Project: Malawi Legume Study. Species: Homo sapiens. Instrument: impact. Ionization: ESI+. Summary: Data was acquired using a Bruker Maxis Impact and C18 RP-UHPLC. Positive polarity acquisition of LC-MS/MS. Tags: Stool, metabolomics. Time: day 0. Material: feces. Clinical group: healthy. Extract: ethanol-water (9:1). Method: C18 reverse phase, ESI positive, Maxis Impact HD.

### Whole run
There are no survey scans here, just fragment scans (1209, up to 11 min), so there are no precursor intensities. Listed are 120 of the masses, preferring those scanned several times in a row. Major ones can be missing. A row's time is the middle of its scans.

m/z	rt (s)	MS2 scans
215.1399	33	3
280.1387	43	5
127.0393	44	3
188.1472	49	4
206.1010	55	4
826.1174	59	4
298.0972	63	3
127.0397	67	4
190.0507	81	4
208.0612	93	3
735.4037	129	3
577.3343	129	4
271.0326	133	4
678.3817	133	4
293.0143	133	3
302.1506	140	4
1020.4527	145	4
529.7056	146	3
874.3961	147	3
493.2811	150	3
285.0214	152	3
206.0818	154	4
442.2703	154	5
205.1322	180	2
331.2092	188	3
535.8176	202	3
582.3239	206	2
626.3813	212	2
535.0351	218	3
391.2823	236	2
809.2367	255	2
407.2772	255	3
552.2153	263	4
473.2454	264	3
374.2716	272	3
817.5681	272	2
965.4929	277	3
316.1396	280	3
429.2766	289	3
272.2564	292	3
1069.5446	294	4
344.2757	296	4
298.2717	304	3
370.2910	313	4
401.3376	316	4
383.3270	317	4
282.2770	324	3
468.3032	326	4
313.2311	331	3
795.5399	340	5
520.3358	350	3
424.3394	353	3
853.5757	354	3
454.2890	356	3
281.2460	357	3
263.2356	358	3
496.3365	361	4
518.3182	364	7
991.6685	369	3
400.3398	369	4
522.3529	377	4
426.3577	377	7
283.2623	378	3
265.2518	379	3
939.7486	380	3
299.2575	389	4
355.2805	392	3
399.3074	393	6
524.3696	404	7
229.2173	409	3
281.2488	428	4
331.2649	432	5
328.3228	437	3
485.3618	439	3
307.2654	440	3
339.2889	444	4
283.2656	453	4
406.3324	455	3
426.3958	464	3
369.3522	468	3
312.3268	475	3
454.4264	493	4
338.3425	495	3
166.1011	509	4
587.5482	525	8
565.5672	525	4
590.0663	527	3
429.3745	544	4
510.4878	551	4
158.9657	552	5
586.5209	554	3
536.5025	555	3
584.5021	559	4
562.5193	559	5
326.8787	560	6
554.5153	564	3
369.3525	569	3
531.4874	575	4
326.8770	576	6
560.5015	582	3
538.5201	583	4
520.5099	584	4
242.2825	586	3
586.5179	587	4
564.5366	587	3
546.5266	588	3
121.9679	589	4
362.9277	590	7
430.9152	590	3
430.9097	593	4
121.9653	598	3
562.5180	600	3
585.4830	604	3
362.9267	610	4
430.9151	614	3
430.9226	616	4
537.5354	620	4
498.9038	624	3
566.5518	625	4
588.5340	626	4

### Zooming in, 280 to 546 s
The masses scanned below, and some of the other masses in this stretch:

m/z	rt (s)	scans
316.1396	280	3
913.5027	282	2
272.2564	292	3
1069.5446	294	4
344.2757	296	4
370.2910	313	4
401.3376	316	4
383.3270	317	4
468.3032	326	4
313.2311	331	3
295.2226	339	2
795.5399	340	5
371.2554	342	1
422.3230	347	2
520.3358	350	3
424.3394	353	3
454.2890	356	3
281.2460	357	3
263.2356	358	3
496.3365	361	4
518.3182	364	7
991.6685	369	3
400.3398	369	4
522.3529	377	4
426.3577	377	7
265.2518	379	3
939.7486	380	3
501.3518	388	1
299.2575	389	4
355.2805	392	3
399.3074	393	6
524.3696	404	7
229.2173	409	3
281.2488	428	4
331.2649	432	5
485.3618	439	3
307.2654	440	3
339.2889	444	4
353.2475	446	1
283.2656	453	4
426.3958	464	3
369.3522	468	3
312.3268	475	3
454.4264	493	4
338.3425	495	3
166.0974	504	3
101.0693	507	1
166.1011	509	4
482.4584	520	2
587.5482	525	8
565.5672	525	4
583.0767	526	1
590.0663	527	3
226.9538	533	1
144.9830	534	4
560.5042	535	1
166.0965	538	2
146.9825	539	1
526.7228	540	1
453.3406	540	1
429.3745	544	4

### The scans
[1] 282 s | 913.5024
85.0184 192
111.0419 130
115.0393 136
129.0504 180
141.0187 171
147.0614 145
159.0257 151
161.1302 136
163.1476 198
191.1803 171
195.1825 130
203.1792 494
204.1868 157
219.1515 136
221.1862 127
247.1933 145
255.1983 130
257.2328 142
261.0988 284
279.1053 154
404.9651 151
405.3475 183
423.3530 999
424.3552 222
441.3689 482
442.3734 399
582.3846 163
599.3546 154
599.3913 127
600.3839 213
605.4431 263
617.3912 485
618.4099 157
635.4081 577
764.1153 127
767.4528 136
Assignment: Low-mass fragments fit 163.1476 C12H19+, 115.0393 C5H7O3+.

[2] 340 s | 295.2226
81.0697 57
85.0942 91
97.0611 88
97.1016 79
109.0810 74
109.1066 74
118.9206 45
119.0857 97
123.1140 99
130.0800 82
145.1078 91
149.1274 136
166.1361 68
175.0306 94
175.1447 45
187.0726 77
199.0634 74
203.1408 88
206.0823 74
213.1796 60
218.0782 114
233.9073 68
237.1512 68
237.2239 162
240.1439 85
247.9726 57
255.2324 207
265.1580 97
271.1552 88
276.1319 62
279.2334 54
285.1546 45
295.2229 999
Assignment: Ion formula probably C16H32NaO3+. A better scan would help confirm this.

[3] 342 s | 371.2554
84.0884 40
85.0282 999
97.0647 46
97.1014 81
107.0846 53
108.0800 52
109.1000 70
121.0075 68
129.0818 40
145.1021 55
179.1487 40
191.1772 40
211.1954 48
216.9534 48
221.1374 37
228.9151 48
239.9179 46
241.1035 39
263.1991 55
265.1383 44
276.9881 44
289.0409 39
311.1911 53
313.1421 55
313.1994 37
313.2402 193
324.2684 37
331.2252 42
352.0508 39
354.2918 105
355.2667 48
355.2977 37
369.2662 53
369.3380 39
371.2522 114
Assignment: Ion formula probably C24H35O3+. A better scan would help confirm this. Estimated probability 0.81.
Fragment ions: 85.0282 C4H5O2+ | 97.0647 C6H9O+ | 97.1014 C7H13+ | 107.0846 C8H11+ | 109.1000 C8H13+ | 145.1021 C11H13+ | 263.1991 C17H27O2+ | 331.2252 C21H31O3+

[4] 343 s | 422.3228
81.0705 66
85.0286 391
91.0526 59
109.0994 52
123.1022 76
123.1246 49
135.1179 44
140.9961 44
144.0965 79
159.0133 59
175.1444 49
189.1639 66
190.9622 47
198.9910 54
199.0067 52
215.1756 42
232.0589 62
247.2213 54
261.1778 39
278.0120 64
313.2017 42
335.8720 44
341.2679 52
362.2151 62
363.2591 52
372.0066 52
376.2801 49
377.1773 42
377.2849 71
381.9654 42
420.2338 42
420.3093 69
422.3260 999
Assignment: Losses from the precursor: C2H6O to 376.2801. Low-mass fragments fit 135.1179 C10H15+, 85.0286 C4H5O2+, 81.0705 C6H9+.

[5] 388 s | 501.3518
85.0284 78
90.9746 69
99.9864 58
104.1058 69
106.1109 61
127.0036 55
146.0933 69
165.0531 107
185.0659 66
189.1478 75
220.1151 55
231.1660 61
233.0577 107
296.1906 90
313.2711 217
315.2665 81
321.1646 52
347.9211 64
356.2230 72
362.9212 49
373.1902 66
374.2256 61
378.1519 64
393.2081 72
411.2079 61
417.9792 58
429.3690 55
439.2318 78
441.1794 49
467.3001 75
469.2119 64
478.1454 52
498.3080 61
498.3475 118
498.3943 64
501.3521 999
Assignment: Low-mass fragments fit 127.0036 C5H3O4+, 104.1058 C5H14NO+, 85.0284 C4H5O2+. Possible markers: 104.1058 (choline).

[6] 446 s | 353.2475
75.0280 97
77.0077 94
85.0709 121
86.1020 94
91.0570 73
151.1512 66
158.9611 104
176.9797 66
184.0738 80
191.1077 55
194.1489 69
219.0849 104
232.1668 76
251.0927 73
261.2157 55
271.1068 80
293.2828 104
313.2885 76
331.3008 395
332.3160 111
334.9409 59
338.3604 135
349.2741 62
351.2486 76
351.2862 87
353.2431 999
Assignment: The ion is C22H34NaO2+. Another ion of the same compound would help confirm this.

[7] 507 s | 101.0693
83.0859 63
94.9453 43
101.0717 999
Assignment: Ion formula probably C4H9N2O+.

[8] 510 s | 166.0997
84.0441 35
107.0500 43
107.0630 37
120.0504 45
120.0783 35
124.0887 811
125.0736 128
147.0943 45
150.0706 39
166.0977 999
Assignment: Losses from the precursor: C2H2O to 124.0887. Low-mass fragments fit 107.0500 C7H7O+.

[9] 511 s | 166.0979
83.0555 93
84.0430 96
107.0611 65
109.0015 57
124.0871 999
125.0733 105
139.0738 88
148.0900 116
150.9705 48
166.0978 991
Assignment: Ion formula probably C8H12N3O+. A better scan would help confirm this. Estimated probability 0.55.
Fragment ions: 84.0430 C4H6NO+ | 107.0611 C6H7N2+ | 124.0871 C6H10N3+ | 166.0978 precursor

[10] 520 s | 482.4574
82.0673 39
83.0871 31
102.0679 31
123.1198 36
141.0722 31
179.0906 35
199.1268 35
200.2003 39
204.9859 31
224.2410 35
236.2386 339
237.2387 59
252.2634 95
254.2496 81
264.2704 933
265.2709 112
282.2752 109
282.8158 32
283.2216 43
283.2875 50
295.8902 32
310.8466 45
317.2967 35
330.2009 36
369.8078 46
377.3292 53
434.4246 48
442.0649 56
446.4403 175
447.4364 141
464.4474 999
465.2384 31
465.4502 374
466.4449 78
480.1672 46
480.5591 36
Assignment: Tentatively the lipid Cer 30:1;O2 (C30H59NO3, [M+H]+). Estimated probability 0.60.
Fragment ions: 236.2386 C16H30N+ | 464.4474 C30H58NO2+

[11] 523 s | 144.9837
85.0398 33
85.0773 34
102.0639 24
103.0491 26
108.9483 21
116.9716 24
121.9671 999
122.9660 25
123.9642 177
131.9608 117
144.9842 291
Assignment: Likely inorganic or metal-containing ion. Estimated probability 0.80.

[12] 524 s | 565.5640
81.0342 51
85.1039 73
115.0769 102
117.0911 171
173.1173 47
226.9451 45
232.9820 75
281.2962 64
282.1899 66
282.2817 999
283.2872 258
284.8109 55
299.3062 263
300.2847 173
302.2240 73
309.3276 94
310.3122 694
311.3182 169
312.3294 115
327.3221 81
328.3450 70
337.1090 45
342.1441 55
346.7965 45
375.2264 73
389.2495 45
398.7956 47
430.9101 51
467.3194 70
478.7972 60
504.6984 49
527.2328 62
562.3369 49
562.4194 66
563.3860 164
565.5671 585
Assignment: The ion is C36H73N2O2+. A better scan would help confirm this.

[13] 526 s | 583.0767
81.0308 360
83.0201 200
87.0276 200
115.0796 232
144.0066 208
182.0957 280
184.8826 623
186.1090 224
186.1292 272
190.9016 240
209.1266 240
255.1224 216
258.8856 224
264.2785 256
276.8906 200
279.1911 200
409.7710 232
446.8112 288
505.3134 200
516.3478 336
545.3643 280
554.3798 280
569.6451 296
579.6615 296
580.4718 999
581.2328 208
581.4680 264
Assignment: Likely inorganic or metal-containing ion. A better scan would help confirm this. Estimated probability 0.75.

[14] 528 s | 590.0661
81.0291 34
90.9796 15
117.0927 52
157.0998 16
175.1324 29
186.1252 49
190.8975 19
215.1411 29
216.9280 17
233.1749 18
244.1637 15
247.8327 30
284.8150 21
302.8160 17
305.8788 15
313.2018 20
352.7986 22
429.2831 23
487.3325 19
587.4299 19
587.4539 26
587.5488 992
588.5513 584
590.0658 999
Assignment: Likely inorganic or metal-containing ion. A better scan would help confirm this. Estimated probability 0.78.

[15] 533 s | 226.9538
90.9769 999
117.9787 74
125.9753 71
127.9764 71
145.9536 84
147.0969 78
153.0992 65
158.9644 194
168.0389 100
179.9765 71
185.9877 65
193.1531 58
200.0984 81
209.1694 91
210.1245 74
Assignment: Likely salt cluster ion. A better scan would help confirm this. Estimated probability 0.89.

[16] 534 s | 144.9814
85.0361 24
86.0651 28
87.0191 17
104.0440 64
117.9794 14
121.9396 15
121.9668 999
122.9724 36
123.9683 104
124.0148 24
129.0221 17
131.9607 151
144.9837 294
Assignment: Likely inorganic or metal-containing ion. Estimated probability 0.80.

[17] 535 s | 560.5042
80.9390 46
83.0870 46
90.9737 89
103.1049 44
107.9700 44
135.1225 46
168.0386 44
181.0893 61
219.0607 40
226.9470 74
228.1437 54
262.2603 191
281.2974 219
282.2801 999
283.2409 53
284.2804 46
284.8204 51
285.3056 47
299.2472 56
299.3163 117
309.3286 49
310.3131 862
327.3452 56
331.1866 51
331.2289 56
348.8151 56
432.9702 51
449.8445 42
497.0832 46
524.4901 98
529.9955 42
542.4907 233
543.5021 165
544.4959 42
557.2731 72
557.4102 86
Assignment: Ion formula probably C36H66NO3+. Estimated probability 0.53.
Fragment ions: 282.2801 C18H36NO+ | 283.2409 C21H31+ | 542.4907 C36H64NO2+

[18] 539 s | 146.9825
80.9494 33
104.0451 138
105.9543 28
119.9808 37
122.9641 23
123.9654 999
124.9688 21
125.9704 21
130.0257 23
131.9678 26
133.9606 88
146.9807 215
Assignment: Likely inorganic or metal-containing ion. Estimated probability 0.80.

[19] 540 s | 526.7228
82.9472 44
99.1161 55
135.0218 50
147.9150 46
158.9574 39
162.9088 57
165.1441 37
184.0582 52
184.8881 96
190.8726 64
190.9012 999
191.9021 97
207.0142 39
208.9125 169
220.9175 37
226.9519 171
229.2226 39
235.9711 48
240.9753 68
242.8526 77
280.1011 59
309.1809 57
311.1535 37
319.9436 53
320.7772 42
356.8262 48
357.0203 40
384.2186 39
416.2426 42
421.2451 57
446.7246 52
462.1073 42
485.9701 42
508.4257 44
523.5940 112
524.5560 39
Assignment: Likely inorganic or metal-containing ion. A better scan would help confirm this. Estimated probability 0.64.

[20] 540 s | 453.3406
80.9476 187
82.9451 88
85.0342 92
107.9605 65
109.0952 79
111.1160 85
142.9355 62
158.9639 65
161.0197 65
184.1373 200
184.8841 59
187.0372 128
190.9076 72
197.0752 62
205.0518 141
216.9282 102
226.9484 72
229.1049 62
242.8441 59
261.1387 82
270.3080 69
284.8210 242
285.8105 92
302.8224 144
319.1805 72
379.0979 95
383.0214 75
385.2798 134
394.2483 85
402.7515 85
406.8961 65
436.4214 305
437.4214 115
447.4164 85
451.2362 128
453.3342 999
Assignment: Ion formula probably C30H45O3+. A better scan would help confirm this. Some main peaks are unassigned, so the spectrum may be mixed.

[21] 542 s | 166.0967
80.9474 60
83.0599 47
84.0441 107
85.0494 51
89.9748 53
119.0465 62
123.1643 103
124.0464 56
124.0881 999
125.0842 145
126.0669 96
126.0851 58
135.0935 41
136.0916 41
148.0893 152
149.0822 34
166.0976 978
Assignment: Ion C8H12N3O+, likely [M+H]+ of C8H11N3O; structure open.

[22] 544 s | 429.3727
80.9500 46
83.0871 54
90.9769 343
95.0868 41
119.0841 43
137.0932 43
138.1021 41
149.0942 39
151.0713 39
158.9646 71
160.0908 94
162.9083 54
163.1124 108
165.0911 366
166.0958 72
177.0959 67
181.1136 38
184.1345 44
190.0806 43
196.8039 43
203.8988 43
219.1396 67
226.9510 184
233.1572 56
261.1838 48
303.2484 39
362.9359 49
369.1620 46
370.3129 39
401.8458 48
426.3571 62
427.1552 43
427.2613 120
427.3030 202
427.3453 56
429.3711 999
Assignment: Ion formula probably C29H49O2+.

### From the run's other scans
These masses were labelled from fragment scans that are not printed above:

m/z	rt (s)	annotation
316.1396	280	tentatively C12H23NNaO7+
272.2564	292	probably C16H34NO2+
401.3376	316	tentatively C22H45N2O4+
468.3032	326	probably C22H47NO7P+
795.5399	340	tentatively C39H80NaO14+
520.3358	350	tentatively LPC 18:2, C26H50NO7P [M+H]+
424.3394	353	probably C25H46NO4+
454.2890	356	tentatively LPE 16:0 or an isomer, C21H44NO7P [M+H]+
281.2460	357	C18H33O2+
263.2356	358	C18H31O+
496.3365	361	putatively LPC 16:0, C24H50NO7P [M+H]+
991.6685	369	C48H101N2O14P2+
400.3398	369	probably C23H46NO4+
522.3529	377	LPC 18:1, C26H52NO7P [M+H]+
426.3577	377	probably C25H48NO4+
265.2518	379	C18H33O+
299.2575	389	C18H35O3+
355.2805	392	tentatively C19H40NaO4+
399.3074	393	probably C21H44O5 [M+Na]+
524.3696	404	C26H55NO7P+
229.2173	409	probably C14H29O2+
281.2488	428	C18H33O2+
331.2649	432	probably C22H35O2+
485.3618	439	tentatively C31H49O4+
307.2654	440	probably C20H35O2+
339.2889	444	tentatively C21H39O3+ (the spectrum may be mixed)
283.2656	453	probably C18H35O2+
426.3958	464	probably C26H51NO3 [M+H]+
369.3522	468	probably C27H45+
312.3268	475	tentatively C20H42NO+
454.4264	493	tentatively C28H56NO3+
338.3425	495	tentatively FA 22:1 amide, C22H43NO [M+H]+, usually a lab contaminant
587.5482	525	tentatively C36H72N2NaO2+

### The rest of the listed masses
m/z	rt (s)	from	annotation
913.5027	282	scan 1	unknown
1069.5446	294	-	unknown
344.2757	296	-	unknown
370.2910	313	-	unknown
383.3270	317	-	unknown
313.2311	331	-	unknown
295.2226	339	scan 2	tentatively C16H32NaO3+
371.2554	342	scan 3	tentatively C24H35O3+
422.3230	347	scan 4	unknown
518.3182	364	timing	probably [M+Na]+ of the molecule that gives 496.3365 (putatively LPC 16:0)
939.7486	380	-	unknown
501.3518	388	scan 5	unknown
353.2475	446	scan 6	probably C22H34NaO2+
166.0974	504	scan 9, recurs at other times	tentatively C8H12N3O+ (perhaps background, or a peak's tail)
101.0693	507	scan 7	tentatively C4H9N2O+
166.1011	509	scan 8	unknown
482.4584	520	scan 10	tentatively Cer 30:1;O2, C30H59NO3 [M+H]+
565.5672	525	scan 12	probably C36H73N2O2+
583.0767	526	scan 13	probably an inorganic or metal-containing ion
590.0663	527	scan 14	probably an inorganic or metal-containing ion
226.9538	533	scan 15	probably a salt cluster ion
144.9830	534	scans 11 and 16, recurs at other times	probably an inorganic or metal-containing ion (perhaps background, or a peak's tail)
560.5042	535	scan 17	tentatively C36H66NO3+
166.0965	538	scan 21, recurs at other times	probably C8H11N3O [M+H]+ (perhaps background, or a peak's tail)
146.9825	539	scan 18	probably an inorganic or metal-containing ion
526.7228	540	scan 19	probably an inorganic or metal-containing ion
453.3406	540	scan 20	tentatively C30H45O3+ (the spectrum may be mixed)
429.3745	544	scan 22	tentatively C29H49O2+

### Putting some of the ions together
- At 361 s, 2 masses probably come from one molecule, putatively LPC 16:0 (C24H50NO7P): 496.3365 [M+H]+ and 518.3182 [M+Na]+.